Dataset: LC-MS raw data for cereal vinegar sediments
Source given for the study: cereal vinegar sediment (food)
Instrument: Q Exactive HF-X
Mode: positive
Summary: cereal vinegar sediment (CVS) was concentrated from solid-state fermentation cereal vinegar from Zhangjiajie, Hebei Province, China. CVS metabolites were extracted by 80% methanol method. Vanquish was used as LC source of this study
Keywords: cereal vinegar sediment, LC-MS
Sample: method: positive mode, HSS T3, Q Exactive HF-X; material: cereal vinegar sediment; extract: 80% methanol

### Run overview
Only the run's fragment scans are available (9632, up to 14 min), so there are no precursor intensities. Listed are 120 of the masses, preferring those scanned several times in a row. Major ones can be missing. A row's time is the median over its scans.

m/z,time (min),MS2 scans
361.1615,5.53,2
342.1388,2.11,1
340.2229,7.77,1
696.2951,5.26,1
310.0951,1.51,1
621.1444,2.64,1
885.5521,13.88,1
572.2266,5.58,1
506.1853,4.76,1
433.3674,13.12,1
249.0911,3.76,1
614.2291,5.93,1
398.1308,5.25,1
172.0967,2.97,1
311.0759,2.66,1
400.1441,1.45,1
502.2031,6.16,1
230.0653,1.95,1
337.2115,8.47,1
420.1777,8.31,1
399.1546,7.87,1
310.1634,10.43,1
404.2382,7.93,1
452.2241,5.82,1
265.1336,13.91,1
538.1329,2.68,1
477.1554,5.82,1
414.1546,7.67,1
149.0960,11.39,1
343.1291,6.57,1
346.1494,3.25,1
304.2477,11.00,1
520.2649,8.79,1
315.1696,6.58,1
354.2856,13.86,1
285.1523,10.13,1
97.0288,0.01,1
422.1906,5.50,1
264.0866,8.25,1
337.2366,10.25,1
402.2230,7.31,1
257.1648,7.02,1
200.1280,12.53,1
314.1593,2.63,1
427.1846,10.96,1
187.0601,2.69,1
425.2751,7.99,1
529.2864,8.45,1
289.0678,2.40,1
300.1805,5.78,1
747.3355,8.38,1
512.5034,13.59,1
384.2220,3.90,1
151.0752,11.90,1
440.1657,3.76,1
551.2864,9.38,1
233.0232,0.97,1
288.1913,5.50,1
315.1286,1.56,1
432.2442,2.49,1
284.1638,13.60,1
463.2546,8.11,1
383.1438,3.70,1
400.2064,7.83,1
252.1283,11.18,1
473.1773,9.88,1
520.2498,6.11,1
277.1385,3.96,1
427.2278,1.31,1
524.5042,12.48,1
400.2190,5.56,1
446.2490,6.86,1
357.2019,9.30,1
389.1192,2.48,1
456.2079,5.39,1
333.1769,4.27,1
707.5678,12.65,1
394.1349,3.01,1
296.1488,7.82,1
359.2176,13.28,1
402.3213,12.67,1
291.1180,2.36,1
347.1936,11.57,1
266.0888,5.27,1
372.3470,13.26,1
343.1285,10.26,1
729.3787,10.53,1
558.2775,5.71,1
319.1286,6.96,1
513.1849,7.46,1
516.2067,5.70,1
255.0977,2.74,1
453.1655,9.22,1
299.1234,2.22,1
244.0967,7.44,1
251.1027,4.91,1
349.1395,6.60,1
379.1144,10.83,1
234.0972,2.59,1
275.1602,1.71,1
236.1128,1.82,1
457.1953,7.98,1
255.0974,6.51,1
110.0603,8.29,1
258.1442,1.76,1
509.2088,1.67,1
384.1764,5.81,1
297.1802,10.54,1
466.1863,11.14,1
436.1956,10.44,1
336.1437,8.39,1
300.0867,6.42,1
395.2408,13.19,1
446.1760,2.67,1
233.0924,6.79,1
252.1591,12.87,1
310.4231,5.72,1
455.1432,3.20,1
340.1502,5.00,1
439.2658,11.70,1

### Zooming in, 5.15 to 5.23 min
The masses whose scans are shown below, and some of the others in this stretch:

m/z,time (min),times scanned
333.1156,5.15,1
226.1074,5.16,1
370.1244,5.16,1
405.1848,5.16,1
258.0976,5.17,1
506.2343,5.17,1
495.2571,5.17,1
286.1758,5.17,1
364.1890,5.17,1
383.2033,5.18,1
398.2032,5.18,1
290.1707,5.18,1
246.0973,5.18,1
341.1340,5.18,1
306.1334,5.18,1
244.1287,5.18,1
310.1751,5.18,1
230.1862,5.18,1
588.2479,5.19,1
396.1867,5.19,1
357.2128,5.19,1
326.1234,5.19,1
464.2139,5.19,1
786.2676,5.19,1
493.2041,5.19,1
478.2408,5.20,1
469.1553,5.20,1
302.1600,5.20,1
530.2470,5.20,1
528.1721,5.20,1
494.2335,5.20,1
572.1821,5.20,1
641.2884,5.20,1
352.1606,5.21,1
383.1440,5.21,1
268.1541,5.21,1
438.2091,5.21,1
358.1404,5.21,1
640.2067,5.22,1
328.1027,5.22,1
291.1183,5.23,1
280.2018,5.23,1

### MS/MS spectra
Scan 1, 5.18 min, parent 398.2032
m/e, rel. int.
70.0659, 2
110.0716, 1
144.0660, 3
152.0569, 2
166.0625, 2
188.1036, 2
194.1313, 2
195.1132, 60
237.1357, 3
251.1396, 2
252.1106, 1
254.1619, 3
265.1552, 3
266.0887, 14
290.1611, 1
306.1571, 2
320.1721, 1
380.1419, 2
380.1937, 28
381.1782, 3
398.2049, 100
Losses from the precursor: H2O to 380.1937. Small ions: 144.0660 C6H10NO3+.

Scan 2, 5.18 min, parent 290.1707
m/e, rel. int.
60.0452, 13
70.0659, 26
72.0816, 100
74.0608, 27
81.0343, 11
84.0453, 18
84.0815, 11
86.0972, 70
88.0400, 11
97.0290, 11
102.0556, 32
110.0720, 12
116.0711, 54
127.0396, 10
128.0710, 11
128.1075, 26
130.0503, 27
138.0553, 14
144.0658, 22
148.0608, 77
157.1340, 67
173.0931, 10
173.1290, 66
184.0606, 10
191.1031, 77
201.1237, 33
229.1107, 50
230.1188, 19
C12H24N3O5+; most likely C12H23N3O5 as [M+H]+. No structure assigned. Estimated probability 0.96.
Assigned peaks: 60.0452 = C2H6NO+; 70.0659 = C4H8N+; 72.0816 = C4H10N+; 74.0608 = C3H8NO+; 81.0343 = C5H5O+; 84.0453 = C4H6NO+; 84.0815 = C5H10N+; 86.0972 = C5H12N+; 88.0400 = C3H6NO2+; 97.0290 = C5H5O2+; 102.0556 = C4H8NO2+; 110.0720 = C5H8N3+; 116.0711 = C5H10NO2+; 127.0396 = C6H7O3+; 128.0710 = C6H10NO2+; 128.1075 = C7H14NO+; 130.0503 = C5H8NO3+; 138.0553 = C7H8NO2+; 144.0658 = C6H10NO3+; 148.0608 = C5H10NO4+; 157.1340 = C8H17N2O+; 173.0931 = C7H13N2O3+; 173.1290 = C8H17N2O2+; 191.1031 = C7H15N2O4+ (C5H9NO lost); 201.1237 = C9H17N2O3+ (C3H7NO2 lost)

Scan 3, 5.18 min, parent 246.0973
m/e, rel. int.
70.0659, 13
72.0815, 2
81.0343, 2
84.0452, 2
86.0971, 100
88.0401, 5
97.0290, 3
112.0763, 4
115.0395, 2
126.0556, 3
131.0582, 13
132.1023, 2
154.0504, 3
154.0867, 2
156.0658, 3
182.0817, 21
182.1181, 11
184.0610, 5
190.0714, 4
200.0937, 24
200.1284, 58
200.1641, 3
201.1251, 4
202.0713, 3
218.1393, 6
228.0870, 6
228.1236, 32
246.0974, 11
C10H16NO6+; most likely C10H15NO6 as [M+H]+. No structure assigned. Estimated probability 0.84. Class: Carboxylic acids and derivatives.
Assigned peaks: 70.0659 = C4H8N+; 86.0971 = C5H12N+; 88.0401 = C3H6NO2+; 182.0817 = C9H12NO3+ (CH2O2 + H2O lost); 184.0610 = C8H10NO4+ (C2H6O2 lost); 190.0714 = C7H12NO5+ (C3H4O lost); 228.0870 = C10H14NO5+ (H2O lost); 246.0974 = precursor

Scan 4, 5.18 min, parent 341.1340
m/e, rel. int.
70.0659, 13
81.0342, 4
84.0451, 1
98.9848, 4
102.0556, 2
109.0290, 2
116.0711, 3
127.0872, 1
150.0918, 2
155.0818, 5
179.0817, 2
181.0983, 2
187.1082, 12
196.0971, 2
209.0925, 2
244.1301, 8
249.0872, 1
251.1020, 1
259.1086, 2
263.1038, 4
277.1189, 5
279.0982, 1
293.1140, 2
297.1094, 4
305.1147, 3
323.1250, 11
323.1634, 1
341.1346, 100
C15H21N2O7+ fits the precursor's mass; [M+H]+ of C15H20N2O7. Structure not assigned.
Assigned peaks: 70.0659 = C4H8N+; 81.0342 = C5H5O+; 84.0451 = C4H6NO+; 102.0556 = C4H8NO2+; 109.0290 = C6H5O2+; 116.0711 = C5H10NO2+; 127.0872 = C6H11N2O+; 150.0918 = C9H12NO+; 155.0818 = C7H11N2O2+; 179.0817 = C9H11N2O2+; 181.0983 = C9H13N2O2+; 187.1082 = C8H15N2O3+; 196.0971 = C10H14NO3+; 209.0925 = C10H13N2O3+; 249.0872 = C12H13N2O4+ (C3H8O3 lost); 259.1086 = C14H15N2O3+; 263.1038 = C13H15N2O4+ (C2H6O3 lost); 277.1189 = C14H17N2O4+ (CH2O2 + H2O lost); 279.0982 = C13H15N2O5+ (C2H6O2 lost); 293.1140 = C14H17N2O5+ (CH4O2 lost); 297.1094 = C13H17N2O6+ (C2H4O lost); 305.1147 = C15H17N2O5+ (2 H2O lost); 323.1250 = C15H19N2O6+ (H2O lost); 341.1346 = precursor

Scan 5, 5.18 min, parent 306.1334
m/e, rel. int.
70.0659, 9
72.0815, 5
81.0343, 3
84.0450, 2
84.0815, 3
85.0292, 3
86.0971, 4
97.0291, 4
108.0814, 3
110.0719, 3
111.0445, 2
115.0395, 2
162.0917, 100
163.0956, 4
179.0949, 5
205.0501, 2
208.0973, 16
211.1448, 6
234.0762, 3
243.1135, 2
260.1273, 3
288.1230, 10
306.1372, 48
Ion formula C16H20NO5+; adduct and structure open. Estimated probability 0.99.
Assigned peaks: 70.0659 = C4H8N+; 72.0815 = C4H10N+; 162.0917 = C10H12NO+; 208.0973 = C11H14NO3+ (C5H6O2 lost); 306.1372 = precursor

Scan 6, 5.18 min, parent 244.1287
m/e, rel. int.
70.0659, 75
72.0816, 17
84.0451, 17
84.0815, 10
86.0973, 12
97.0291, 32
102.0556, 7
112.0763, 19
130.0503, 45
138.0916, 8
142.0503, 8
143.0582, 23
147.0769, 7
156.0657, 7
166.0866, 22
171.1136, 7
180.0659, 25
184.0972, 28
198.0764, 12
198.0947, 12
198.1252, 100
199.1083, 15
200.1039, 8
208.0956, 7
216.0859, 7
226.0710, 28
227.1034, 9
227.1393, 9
Best ion formula, uncertain: C10H18N3O4+. Another ion of the same compound would help confirm this. Estimated probability 0.61.
Assigned peaks: 70.0659 = C4H8N+; 72.0816 = C4H10N+; 84.0451 = C4H6NO+; 84.0815 = C5H10N+; 86.0973 = C5H12N+; 97.0291 = C5H5O2+; 102.0556 = C4H8NO2+; 112.0763 = C6H10NO+; 130.0503 = C5H8NO3+; 138.0916 = C8H12NO+; 142.0503 = C6H8NO3+; 147.0769 = C5H11N2O3+ (C5H7NO lost); 156.0657 = C7H10NO3+ (C3H8N2O lost); 166.0866 = C9H12NO2+ (CH6N2O2 lost); 171.1136 = C8H15N2O2+ (C2H3NO2 lost); 180.0659 = C9H10NO3+; 184.0972 = C9H14NO3+ (CH4N2O lost); 198.0764 = C9H12NO4+ (CH6N2 lost); 198.1252 = C9H16N3O2+ (CH2O2 lost); 199.1083 = C9H15N2O3+ (CH3NO lost); 200.1039 = C8H14N3O3+ (C2H4O lost); 227.1034 = C10H15N2O4+ (NH3 lost)

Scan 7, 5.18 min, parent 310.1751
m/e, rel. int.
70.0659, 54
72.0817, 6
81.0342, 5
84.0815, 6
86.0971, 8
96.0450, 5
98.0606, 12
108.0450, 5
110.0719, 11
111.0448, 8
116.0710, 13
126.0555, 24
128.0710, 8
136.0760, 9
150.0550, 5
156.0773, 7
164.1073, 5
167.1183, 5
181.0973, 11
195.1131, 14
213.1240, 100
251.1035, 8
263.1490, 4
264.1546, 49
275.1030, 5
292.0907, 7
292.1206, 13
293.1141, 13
Tentatively Pro-Pro-Pro, O=C(O)C1CCCN1C(=O)C1CCCN1C(=O)C1CCCN1 or a related isomer (C15H23N3O4, [M+H]+). Estimated probability 0.52. Class: Polypeptides.
Assigned peaks: 70.0659 = C4H8N+; 72.0817 = C4H10N+; 81.0342 = C5H5O+; 84.0815 = C5H10N+; 86.0971 = C5H12N+; 96.0450 = C5H6NO+; 98.0606 = C5H8NO+; 108.0450 = C6H6NO+; 110.0719 = C5H8N3+; 111.0448 = C6H7O2+; 116.0710 = C5H10NO2+; 126.0555 = C6H8NO2+; 128.0710 = C6H10NO2+; 136.0760 = C8H10NO+; 150.0550 = C8H8NO2+; 156.0773 = C6H10N3O2+; 164.1073 = C10H14NO+; 167.1183 = C9H15N2O+; 181.0973 = C9H13N2O2+; 195.1131 = C10H15N2O2+; 213.1240 = C10H17N2O3+ (C5H7NO lost); 251.1035 = C12H15N2O4+ (C3H9N lost)
Ranked candidates for C15H23N3O4 [M+H]+: Pro-Pro-Pro, O=C(O)C1CCCN1C(=O)C1CCCN1C(=O)C1CCCN1, p=0.29; none of these, p=0.71

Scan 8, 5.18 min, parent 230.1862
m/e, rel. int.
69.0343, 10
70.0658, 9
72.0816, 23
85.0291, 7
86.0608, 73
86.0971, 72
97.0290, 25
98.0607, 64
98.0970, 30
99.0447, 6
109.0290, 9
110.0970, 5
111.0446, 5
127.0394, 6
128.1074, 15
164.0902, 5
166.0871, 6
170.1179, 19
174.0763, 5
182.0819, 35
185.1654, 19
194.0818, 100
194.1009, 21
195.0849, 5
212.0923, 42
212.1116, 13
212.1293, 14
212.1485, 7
Best ion formula, uncertain: C11H24N3O2+. The call may need more than this one scan. Estimated probability 0.79.
Assigned peaks: 69.0343 = C4H5O+; 70.0658 = C4H8N+; 72.0816 = C4H10N+; 85.0291 = C4H5O2+; 86.0608 = C4H8NO+; 86.0971 = C5H12N+; 97.0290 = C5H5O2+; 98.0607 = C5H8NO+; 98.0970 = C6H12N+; 99.0447 = C5H7O2+; 109.0290 = C6H5O2+; 110.0970 = C7H12N+; 111.0446 = C6H7O2+; 128.1074 = C7H14NO+; 170.1179 = C9H16NO2+ (C2H8N2 lost); 185.1654 = C10H21N2O+ (CH3NO lost)

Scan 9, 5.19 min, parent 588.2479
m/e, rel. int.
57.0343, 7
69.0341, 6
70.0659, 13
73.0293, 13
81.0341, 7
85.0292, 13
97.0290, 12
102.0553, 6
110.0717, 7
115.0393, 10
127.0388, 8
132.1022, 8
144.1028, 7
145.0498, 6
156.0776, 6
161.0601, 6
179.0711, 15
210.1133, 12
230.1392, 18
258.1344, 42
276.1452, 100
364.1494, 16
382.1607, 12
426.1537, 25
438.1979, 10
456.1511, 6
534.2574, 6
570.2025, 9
Small ions: 156.0776 C6H10N3O2+, 144.1028 C7H14NO2+, 132.1022 C6H14NO2+, 115.0393 C5H7O3+, 110.0717 C5H8N3+, 102.0553 C4H8NO2+, 97.0290 C5H5O2+, 85.0292 C4H5O2+, 81.0341 C5H5O+, 70.0659 C4H8N+, 69.0341 C4H5O+, 57.0343 C3H5O+.

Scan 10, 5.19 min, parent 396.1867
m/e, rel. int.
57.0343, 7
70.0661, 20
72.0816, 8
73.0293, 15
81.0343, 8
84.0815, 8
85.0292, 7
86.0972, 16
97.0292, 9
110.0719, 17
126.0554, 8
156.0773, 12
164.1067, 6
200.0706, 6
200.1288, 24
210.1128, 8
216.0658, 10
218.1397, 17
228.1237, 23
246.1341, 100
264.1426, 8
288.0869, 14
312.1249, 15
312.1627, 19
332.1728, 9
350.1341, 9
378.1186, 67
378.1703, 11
Best ion formula, uncertain: C16H30NO10+. Another ion of the same compound would help confirm this. Estimated probability 0.53.
Assigned peaks: 57.0343 = C3H5O+; 70.0661 = C4H8N+; 72.0816 = C4H10N+; 73.0293 = C3H5O2+; 81.0343 = C5H5O+; 84.0815 = C5H10N+; 85.0292 = C4H5O2+; 86.0972 = C5H12N+; 97.0292 = C5H5O2+; 126.0554 = C6H8NO2+; 200.0706 = C12H10NO2+; 200.1288 = C10H18NO3+; 210.1128 = C11H16NO3+; 216.0658 = C12H10NO3+; 218.1397 = C10H20NO4+; 228.1237 = C11H18NO4+; 246.1341 = C11H20NO5+; 332.1728 = C15H26NO7+ (CH2O2 + H2O lost)

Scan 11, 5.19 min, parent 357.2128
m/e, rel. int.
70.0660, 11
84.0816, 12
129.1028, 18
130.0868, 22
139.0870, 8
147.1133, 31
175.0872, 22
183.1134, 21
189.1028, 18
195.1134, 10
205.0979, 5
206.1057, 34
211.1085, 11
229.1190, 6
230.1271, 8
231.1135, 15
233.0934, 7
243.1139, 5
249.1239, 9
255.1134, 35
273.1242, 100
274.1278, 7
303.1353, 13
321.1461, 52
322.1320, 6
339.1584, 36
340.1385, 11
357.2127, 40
Small ions: 147.1133 C6H15N2O2+, 139.0870 C7H11N2O+, 130.0868 C6H12NO2+, 129.1028 C6H13N2O+, 84.0816 C5H10N+, 70.0660 C4H8N+.

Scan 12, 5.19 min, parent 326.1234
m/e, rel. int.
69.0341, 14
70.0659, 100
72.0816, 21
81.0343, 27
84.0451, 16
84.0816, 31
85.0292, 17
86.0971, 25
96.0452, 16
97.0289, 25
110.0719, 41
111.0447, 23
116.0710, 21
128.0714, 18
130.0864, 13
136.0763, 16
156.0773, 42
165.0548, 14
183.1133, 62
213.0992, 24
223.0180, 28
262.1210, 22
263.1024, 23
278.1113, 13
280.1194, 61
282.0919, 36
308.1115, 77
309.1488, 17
Losses from the precursor: CH2O2 to 280.1194. Small ions: 156.0773 C6H10N3O2+, 136.0763 C8H10NO+, 130.0864 C6H12NO2+, 128.0714 C6H10NO2+, 116.0710 C5H10NO2+, 111.0447 C6H7O2+, 110.0719 C5H8N3+, 97.0289 C5H5O2+, 96.0452 C5H6NO+, 86.0971 C5H12N+, 85.0292 C4H5O2+, 84.0816 C5H10N+, 84.0451 C4H6NO+, 81.0343 C5H5O+, 72.0816 C4H10N+, 70.0659 C4H8N+, 69.0341 C4H5O+. Possible markers: 136.0763 (tyrosine immonium), 110.0719 (histidine immonium), 86.0971 (leucine or isoleucine immonium).

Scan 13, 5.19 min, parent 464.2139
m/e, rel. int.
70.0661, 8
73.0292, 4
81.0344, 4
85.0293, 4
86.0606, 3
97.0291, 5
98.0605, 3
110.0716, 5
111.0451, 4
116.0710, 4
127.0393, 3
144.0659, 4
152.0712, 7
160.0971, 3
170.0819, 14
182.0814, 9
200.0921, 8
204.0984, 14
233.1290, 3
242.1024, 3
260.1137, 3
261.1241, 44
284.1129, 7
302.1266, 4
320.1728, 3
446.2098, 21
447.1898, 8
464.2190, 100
Losses from the precursor: NH3 to 447.1898. Small ions: 170.0819 C8H12NO3+, 160.0971 C7H14NO3+, 152.0712 C8H10NO2+, 144.0659 C6H10NO3+, 127.0393 C6H7O3+, 116.0710 C5H10NO2+, 110.0716 C5H8N3+, 98.0605 C5H8NO+, 97.0291 C5H5O2+, 86.0606 C4H8NO+, 85.0293 C4H5O2+, 73.0292 C3H5O2+.

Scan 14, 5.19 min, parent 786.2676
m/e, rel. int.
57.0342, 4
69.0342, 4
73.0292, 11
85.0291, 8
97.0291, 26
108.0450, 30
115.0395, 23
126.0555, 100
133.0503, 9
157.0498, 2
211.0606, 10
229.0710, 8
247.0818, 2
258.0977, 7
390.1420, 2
Small ions: 133.0503 C5H9O4+, 126.0555 C6H8NO2+, 115.0395 C5H7O3+, 108.0450 C6H6NO+, 97.0291 C5H5O2+, 85.0291 C4H5O2+, 73.0292 C3H5O2+.

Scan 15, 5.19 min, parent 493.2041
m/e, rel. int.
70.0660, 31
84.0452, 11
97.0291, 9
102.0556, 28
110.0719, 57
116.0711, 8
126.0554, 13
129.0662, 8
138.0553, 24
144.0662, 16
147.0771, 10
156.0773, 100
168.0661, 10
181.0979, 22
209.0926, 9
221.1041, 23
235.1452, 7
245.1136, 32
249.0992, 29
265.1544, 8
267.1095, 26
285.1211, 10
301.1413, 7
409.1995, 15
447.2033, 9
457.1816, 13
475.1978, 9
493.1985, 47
C21H29N6O8+; most likely C21H28N6O8 as [M+H]+. No structure assigned. Estimated probability 0.84. Class: Polypeptides.
Assigned peaks: 70.0660 = C4H8N+; 84.0452 = C4H6NO+; 97.0291 = C5H5O2+; 102.0556 = C4H8NO2+; 110.0719 = C5H8N3+; 116.0711 = C5H10NO2+; 126.0554 = C6H8NO2+; 129.0662 = C5H9N2O2+; 138.0553 = C7H8NO2+; 144.0662 = C6H10NO3+; 147.0771 = C5H11N2O3+; 156.0773 = C6H10N3O2+; 168.0661 = C8H10NO3+; 181.0979 = C9H13N2O2+; 209.0926 = C10H13N2O3+; 221.1041 = C10H13N4O2+; 235.1452 = C13H19N2O2+; 245.1136 = C10H17N2O5+; 249.0992 = C11H13N4O3+; 285.1211 = C11H17N4O5+

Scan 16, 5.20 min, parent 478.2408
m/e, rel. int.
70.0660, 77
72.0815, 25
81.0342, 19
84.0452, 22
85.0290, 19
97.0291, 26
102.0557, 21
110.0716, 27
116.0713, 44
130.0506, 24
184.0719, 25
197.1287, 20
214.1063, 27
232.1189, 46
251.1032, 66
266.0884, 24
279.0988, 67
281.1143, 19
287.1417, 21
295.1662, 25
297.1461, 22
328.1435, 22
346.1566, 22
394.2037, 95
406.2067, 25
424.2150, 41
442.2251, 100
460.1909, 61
Small ions: 130.0506 C5H8NO3+, 116.0713 C5H10NO2+, 110.0716 C5H8N3+, 102.0557 C4H8NO2+, 97.0291 C5H5O2+, 85.0290 C4H5O2+, 84.0452 C4H6NO+, 81.0342 C5H5O+, 72.0815 C4H10N+. Possible markers: 110.0716 (histidine immonium), 84.0452 (glutamate or glutamine fragment).

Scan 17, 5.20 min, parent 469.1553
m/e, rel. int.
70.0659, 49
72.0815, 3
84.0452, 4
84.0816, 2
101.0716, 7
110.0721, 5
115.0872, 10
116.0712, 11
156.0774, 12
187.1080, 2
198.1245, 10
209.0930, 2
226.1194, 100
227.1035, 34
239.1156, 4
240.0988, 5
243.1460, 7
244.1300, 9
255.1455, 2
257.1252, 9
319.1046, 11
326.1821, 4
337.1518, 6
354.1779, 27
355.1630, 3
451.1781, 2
Small ions: 156.0774 C6H10N3O2+, 116.0712 C5H10NO2+, 115.0872 C5H11N2O+, 101.0716 C4H9N2O+, 70.0659 C4H8N+. Possible markers: 70.0659 (proline immonium).

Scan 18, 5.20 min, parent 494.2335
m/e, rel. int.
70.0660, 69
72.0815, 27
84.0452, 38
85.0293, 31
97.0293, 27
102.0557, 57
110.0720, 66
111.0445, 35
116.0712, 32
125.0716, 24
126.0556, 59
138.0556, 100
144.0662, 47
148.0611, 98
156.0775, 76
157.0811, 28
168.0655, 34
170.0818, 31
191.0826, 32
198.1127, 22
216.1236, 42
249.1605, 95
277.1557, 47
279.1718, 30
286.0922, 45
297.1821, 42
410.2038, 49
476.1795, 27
Small ions: 170.0818 C8H12NO3+, 156.0775 C6H10N3O2+, 148.0611 C5H10NO4+, 144.0662 C6H10NO3+, 138.0556 C7H8NO2+, 126.0556 C6H8NO2+, 125.0716 C6H9N2O+, 116.0712 C5H10NO2+, 111.0445 C6H7O2+, 110.0720 C5H8N3+, 102.0557 C4H8NO2+, 97.0293 C5H5O2+, 85.0293 C4H5O2+, 84.0452 C4H6NO+, 72.0815 C4H10N+, 70.0660 C4H8N+. Possible markers: 110.0720 (histidine immonium), 84.0452 (glutamate or glutamine fragment), 70.0660 (proline immonium).

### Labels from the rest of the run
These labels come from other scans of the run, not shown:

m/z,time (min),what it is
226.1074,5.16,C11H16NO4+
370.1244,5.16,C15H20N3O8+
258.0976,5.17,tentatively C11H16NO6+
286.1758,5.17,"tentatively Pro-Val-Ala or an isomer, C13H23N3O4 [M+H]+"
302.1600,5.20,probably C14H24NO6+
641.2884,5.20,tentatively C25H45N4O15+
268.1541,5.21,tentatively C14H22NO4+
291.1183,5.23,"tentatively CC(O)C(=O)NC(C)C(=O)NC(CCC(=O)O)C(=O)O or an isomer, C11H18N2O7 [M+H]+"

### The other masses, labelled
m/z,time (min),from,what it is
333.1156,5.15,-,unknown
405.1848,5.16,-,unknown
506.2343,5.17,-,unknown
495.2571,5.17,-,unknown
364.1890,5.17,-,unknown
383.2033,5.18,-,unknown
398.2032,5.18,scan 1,unknown
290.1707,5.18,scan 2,probably C12H23N3O5 [M+H]+
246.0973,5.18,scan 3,probably C10H15NO6 [M+H]+
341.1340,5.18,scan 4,probably C15H20N2O7 [M+H]+
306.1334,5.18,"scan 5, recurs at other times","C16H20NO5+ (perhaps background, or a peak's tail)"
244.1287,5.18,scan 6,tentatively C10H18N3O4+
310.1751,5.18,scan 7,"tentatively Pro-Pro-Pro or an isomer, C15H23N3O4 [M+H]+"
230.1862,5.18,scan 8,tentatively C11H24N3O2+
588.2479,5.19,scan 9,unknown
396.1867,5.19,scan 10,tentatively C16H30NO10+
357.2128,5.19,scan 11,unknown
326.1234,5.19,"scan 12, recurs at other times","unknown (perhaps background, or a peak's tail)"
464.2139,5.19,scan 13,unknown
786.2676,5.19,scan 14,unknown
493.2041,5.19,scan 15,probably C21H28N6O8 [M+H]+
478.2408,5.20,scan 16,unknown
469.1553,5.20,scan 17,unknown
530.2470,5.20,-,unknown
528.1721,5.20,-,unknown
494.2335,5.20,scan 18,unknown
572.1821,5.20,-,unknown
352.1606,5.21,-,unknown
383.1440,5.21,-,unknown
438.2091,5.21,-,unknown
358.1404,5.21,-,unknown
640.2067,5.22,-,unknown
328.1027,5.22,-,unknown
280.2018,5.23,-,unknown